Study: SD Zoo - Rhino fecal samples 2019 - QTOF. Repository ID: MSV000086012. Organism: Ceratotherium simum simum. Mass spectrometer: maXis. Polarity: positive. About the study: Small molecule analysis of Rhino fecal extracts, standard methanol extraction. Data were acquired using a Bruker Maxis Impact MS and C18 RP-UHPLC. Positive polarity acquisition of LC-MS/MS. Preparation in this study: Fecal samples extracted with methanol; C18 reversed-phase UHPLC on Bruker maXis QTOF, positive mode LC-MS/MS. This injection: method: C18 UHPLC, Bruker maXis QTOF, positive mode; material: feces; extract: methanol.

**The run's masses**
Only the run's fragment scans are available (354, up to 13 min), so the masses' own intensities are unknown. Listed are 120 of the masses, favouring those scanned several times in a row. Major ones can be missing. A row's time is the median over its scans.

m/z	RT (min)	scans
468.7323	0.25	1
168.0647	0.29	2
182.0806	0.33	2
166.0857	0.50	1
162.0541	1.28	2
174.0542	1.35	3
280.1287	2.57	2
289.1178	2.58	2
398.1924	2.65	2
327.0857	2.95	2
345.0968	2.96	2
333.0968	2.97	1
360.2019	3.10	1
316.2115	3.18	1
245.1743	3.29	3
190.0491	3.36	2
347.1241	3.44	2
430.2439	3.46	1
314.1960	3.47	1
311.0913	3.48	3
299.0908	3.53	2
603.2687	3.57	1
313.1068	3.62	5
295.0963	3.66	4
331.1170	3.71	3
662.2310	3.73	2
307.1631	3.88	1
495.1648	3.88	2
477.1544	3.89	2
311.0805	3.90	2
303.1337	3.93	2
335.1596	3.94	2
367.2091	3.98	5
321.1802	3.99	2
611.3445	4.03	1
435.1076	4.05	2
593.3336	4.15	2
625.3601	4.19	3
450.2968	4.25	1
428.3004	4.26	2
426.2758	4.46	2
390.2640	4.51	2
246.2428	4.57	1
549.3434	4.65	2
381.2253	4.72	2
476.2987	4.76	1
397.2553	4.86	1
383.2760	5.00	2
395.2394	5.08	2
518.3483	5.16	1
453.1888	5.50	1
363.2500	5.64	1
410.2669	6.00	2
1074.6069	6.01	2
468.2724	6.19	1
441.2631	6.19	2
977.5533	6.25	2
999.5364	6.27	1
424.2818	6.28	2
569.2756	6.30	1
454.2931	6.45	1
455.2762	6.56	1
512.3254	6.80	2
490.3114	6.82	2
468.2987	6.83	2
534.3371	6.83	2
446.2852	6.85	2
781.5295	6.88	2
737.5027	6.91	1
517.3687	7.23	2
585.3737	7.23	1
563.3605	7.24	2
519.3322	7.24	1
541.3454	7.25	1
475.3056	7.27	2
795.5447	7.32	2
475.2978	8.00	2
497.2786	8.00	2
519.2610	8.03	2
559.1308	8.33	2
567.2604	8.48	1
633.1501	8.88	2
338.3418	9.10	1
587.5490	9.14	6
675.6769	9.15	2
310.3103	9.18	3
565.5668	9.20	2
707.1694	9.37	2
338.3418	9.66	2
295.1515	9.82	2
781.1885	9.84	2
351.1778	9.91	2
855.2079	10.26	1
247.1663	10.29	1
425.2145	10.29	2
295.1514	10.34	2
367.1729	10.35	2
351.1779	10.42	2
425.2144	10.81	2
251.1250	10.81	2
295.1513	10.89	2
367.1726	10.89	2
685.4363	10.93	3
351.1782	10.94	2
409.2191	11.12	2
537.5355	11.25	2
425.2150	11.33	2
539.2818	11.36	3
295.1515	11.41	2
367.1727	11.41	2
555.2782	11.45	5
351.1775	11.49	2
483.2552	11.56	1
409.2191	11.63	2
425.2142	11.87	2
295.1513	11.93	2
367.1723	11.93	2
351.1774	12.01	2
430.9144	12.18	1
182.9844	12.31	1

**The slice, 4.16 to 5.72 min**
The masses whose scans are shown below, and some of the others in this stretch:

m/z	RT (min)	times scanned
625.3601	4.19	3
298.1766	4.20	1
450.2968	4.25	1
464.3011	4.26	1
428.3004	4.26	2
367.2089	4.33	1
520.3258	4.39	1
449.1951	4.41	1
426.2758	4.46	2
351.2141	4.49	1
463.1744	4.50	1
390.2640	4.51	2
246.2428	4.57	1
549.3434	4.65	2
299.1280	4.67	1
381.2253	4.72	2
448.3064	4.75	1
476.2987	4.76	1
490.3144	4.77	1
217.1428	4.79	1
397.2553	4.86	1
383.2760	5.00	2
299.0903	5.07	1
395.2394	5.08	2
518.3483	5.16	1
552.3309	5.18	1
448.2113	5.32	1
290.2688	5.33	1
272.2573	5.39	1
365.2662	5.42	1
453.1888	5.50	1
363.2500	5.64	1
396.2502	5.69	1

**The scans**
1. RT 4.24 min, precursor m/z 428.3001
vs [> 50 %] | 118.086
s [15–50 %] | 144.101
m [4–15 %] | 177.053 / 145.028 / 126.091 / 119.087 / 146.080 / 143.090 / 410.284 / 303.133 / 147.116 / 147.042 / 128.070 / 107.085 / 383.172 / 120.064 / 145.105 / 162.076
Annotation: Likely formula C23H41NO6 ([M+H]+, ion C23H42NO6+). Estimated probability 0.75.
Peak assignments: 107.085: C8H11+; 118.086: C5H12NO2+; 120.064: C4H10NO3+; 126.091: C7H12NO+; 128.070: C6H10NO2+; 144.101: C7H14NO2+; 145.028: C9H5O2+; 146.080: C6H12NO3+; 147.116: C11H15+; 162.076: C6H12NO4+; 177.053: C10H9O3+

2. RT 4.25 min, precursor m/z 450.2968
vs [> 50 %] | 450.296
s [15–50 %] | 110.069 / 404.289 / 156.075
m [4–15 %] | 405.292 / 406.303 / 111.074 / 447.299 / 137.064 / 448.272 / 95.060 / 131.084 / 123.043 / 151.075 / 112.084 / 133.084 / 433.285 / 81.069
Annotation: Likely formula C24H39N3O5 ([M+H]+, ion C24H40N3O5+). Estimated probability 0.76. Likely class: Carboxylic acids and derivatives.
Peak assignments: 81.069: C6H9+; 95.060: C5H7N2+; 110.069: C5H8N3+; 123.043: C7H7O2+; 131.084: C10H11+; 151.075: C9H11O2+; 156.075: C6H10N3O2+; 404.289: C23H38N3O3+ (loss of CH2O2); 406.303: C23H40N3O3+ (loss of CO2); 450.296: C24H40N3O5+ (precursor)

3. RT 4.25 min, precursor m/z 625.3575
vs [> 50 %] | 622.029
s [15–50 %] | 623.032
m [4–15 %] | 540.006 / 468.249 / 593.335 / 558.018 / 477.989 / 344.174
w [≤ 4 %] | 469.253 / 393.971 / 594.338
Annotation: Tentative composition C34H49N4O7+. This scan alone may not settle the call. Much of the strong signal is not assigned to this ion.

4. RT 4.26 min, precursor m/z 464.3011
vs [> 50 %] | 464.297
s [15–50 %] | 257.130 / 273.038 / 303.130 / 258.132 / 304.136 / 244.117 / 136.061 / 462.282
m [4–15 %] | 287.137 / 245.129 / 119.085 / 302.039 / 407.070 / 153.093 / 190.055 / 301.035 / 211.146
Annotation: Tentative composition C26H42NO6+. This scan alone may not settle the call.

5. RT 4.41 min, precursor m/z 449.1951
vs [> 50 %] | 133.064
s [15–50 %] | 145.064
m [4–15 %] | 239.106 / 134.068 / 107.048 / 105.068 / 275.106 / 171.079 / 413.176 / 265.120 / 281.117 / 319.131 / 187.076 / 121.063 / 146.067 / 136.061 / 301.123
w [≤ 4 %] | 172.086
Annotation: Likely formula C27H28O6 ([M+H]+, ion C27H29O6+). Estimated probability 0.87.
Peak assignments: 105.068: C8H9+; 107.048: C7H7O+; 121.063: C8H9O+; 133.064: C9H9O+; 145.064: C10H9O+; 171.079: C12H11O+; 187.076: C12H11O2+; 239.106: C16H15O2+; 265.120: C18H17O2+; 275.106: C19H15O2+; 281.117: C18H17O3+; 319.131: C21H19O3+

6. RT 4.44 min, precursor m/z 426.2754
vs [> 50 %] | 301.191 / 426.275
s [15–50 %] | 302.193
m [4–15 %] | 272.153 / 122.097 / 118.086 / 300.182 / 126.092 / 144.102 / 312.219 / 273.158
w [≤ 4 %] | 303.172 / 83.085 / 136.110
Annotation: Tentative composition C25H36N3O3+. Estimated probability 0.69.
Peak assignments: 118.086: C5H12NO2+; 122.097: C8H12N+; 144.102: C7H14NO2+; 426.275: C25H36N3O3+ (precursor)

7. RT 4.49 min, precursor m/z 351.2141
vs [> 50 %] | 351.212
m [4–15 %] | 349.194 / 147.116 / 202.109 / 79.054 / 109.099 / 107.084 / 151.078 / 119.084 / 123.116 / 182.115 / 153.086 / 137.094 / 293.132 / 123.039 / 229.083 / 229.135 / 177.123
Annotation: Tentative composition C20H31O5+. This scan alone may not settle the call.

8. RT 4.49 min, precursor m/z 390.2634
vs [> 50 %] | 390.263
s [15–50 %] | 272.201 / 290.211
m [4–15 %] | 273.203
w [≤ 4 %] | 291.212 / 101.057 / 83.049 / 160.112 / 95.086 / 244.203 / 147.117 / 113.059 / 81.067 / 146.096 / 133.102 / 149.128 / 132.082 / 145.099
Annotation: Likely formula C23H35NO4 ([M+H]+, ion C23H36NO4+). Estimated probability 0.78.
Peak assignments: 83.049: C5H7O+; 113.059: C6H9O2+; 147.117: C11H15+; 160.112: C11H14N+; 244.203: C17H26N+; 272.201: C18H26NO+; 290.211: C18H28NO2+; 390.263: C23H36NO4+ (precursor)

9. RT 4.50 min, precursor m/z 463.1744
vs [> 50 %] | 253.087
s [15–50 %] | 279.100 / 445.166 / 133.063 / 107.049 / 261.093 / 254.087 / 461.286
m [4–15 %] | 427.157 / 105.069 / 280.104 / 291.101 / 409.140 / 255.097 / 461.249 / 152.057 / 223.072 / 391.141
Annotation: Losses from the precursor: 3 H2O to 409.140. Fragments with one fitting formula: 105.069 C8H9+. No formula scored well. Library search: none.

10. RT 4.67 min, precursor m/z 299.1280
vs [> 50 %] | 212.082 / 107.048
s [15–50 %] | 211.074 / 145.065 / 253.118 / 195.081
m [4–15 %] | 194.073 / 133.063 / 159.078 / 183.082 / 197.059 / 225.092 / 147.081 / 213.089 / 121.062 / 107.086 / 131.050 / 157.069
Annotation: Fragments with one fitting formula: 107.086 C8H11+. No formula scored well. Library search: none.

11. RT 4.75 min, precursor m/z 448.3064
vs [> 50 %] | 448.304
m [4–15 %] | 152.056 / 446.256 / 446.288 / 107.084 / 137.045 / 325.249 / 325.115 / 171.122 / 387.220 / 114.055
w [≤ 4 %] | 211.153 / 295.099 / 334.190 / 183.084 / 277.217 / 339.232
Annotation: Tentative composition C26H42NO5+. This scan alone may not settle the call.

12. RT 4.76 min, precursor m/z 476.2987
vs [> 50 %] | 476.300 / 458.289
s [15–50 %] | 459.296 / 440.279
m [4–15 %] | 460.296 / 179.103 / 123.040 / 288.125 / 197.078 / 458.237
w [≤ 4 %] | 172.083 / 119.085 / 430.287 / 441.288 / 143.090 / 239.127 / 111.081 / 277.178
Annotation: Likely formula C27H41NO6 ([M+H]+, ion C27H42NO6+). Estimated probability 0.87.
Peak assignments: 119.085: C9H11+; 197.078: C10H13O4+; 440.279: C27H38NO4+ (loss of 2 H2O); 458.289: C27H40NO5+ (loss of H2O); 476.300: C27H42NO6+ (precursor)

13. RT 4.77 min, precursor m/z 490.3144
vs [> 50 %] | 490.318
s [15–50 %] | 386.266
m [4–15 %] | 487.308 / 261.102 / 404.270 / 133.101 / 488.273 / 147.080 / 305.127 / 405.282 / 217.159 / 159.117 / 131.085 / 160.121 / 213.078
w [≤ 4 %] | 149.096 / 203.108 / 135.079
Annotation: Tentative composition C28H44NO6+. This scan alone may not settle the call. Estimated probability 0.70.
Peak assignments: 131.085: C10H11+; 133.101: C10H13+; 135.079: C9H11O+; 147.080: C10H11O+; 149.096: C10H13O+; 159.117: C12H15+; 217.159: C15H21O+; 386.266: C24H36NO3+; 490.318: C28H44NO6+ (precursor)

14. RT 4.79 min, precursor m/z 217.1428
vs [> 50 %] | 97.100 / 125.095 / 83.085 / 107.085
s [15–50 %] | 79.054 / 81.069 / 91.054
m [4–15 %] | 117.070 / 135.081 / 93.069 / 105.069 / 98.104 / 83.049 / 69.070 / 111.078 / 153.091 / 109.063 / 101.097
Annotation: Tentatively the lipid MG 8:0;O (C11H22O5, [M+H-H2O]+). Estimated probability 0.68.
Peak assignments: 69.070: C5H9+; 79.054: C6H7+; 81.069: C6H9+; 83.049: C5H7O+; 83.085: C6H11+; 91.054: C7H7+; 93.069: C7H9+; 97.100: C7H13+; 105.069: C8H9+; 107.085: C8H11+; 109.063: C7H9O+; 117.070: C9H9+; 125.095: C8H13O+ (loss of C3H8O3); 153.091: C9H13O2+

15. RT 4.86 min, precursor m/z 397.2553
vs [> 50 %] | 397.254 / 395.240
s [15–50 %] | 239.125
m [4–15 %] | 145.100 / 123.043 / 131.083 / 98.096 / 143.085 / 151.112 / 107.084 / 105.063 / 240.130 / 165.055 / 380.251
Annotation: Fragments with one fitting formula: 151.112 C10H15O+, 145.100 C11H13+, 143.085 C11H11+, 98.096 C6H12N+. No formula scored well. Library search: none.

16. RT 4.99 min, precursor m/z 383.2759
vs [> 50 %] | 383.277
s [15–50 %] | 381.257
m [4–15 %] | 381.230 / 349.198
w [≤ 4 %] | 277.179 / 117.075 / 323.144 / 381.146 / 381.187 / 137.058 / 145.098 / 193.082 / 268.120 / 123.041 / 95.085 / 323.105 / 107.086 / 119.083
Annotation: Ion formula C22H39O5+; adduct and structure open. This scan alone may not settle the call.

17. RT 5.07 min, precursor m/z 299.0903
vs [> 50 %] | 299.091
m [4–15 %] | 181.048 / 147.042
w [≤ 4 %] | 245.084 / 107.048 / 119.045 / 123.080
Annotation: Tentative composition C17H15O5+. Estimated probability 0.85.
Ranked candidates for C17H14O5 [M+H]+: Syzalterin, Cc1c(O)c(C)c2oc(-c3ccc(O)cc3)cc(=O)c2c1O (0.19); 6,8-dimethylisogenistein, Cc1c(O)c(C)c2occ(-c3ccccc3O)c(=O)c2c1O (0.05); none of these (0.76)
Peak assignments: 107.048: C7H7O+; 147.042: C9H7O2+; 181.048: C9H9O4+; 299.091: C17H15O5+ (precursor)

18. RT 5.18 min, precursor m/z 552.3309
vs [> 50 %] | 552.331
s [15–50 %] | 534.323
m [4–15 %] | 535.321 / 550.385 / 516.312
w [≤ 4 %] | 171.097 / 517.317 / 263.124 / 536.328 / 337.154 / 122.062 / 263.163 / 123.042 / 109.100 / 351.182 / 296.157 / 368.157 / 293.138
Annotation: Tentative composition C33H46NO6+. This scan alone may not settle the call.

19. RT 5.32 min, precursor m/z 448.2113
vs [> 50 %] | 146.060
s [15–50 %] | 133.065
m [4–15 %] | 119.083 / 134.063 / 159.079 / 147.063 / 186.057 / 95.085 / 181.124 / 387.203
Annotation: Tentative composition C27H30NO5+. This scan alone may not settle the call. Estimated probability 0.78.
Peak assignments: 95.085: C7H11+; 119.083: C9H11+; 133.065: C9H9O+; 146.060: C9H8NO+; 159.079: C11H11O+

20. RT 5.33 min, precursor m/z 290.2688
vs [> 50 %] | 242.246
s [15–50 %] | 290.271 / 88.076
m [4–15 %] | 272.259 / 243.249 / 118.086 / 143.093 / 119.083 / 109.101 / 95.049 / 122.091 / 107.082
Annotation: Likely formula C16H35NO3 ([M+H]+, ion C16H36NO3+). Estimated probability 0.80. Likely class: Organonitrogen compounds.
Ranked candidates for C16H35NO3 [M+H]+: N,N-bis(2-hydroxyethyl)dodecan-1-amine oxide, CCCCCCCCCCCC[N+]([O-])(CCO)CCO (0.46); none of these (0.54)
Peak assignments: 88.076: C4H10NO+; 95.049: C6H7O+; 109.101: C8H13+; 118.086: C5H12NO2+; 242.246: C15H32NO+ (loss of CH4O2); 272.259: C16H34NO2+ (loss of H2O)

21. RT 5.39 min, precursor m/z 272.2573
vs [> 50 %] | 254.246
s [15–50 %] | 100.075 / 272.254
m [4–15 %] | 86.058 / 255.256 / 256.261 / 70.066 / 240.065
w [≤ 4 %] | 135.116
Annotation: Likely formula C16H33NO2 ([M+H]+, ion C16H34NO2+). Estimated probability 0.80.
Ranked candidates for C16H33NO2 [M+H]+: CCCCCCCCCCCCN1CCOC(O)C1 (in silico) (0.11); none of these (0.89)
Peak assignments: 86.058: C4H8NO+; 100.075: C5H10NO+; 254.246: C16H32NO+ (loss of H2O); 272.254: C16H34NO2+ (precursor)

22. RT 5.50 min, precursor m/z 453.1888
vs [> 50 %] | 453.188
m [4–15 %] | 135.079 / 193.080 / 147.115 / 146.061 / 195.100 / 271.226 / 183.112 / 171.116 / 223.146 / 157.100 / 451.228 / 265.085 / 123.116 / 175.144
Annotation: Tentatively C=CCc1cc(OC)c(OC(C)C(OC(C)=O)c2ccc(OC)c(OC)c2)c(OC)c1 (C24H30O7, [M+Na]+). Estimated probability 0.52.
Ranked candidates for C24H30O7 [M+Na]+: C=CCc1cc(OC)c(OC(C)C(OC(C)=O)c2ccc(OC)c(OC)c2)c(OC)c1 (0.52); none of these (0.48)
Peak assignments: 123.116: C9H15+; 135.079: C9H11O+; 147.115: C11H15+; 157.100: C12H13+; 171.116: C13H15+; 195.100: C11H15O3+; 223.146: C17H19+; 265.085: C17H13O3+; 453.188: C24H30NaO7+ (precursor)

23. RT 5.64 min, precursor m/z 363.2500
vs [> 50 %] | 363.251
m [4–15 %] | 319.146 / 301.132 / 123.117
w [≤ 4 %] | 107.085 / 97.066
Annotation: Tentative composition C20H36NaO4+. This scan alone may not settle the call.

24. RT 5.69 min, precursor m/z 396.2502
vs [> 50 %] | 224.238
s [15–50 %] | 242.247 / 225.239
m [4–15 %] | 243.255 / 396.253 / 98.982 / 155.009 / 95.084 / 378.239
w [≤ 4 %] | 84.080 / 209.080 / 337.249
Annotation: Likely formula C18H38NO6P ([M+H]+, ion C18H39NO6P+).

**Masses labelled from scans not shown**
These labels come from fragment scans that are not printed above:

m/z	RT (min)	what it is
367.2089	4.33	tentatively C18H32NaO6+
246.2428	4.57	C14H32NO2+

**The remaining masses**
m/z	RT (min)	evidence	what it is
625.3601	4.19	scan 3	tentatively C34H49N4O7+ (the spectrum may be mixed)
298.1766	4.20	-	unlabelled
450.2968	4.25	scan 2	probably C24H39N3O5 [M+H]+
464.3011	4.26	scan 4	tentatively C26H42NO6+
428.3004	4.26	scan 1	probably C23H41NO6 [M+H]+
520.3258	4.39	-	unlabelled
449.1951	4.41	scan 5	probably C27H28O6 [M+H]+
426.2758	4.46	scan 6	tentatively C25H36N3O3+
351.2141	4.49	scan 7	tentatively C20H31O5+
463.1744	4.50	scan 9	unlabelled
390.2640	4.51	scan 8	probably C23H35NO4 [M+H]+
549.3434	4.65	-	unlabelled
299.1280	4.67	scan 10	unlabelled
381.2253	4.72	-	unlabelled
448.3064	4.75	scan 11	tentatively C26H42NO5+
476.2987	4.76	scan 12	probably C27H41NO6 [M+H]+
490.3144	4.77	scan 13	tentatively C28H44NO6+
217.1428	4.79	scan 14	tentatively MG 8:0;O, C11H22O5 [M+H-H2O]+
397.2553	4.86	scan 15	unlabelled
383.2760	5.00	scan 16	probably C22H39O5+
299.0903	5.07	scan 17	tentatively C17H15O5+
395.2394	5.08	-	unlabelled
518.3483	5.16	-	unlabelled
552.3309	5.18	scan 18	tentatively C33H46NO6+
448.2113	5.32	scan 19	tentatively C27H30NO5+
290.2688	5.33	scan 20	probably C16H35NO3 [M+H]+
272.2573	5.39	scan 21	probably C16H33NO2 [M+H]+
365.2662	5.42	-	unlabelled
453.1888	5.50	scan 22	tentatively C=CCc1cc(OC)c(OC(C)C(OC(C)=O)c2ccc(OC)c(OC)c2)c(OC)c1, C24H30O7 [M+Na]+
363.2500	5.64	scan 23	tentatively C20H36NaO4+
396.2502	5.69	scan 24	probably C18H38NO6P [M+H]+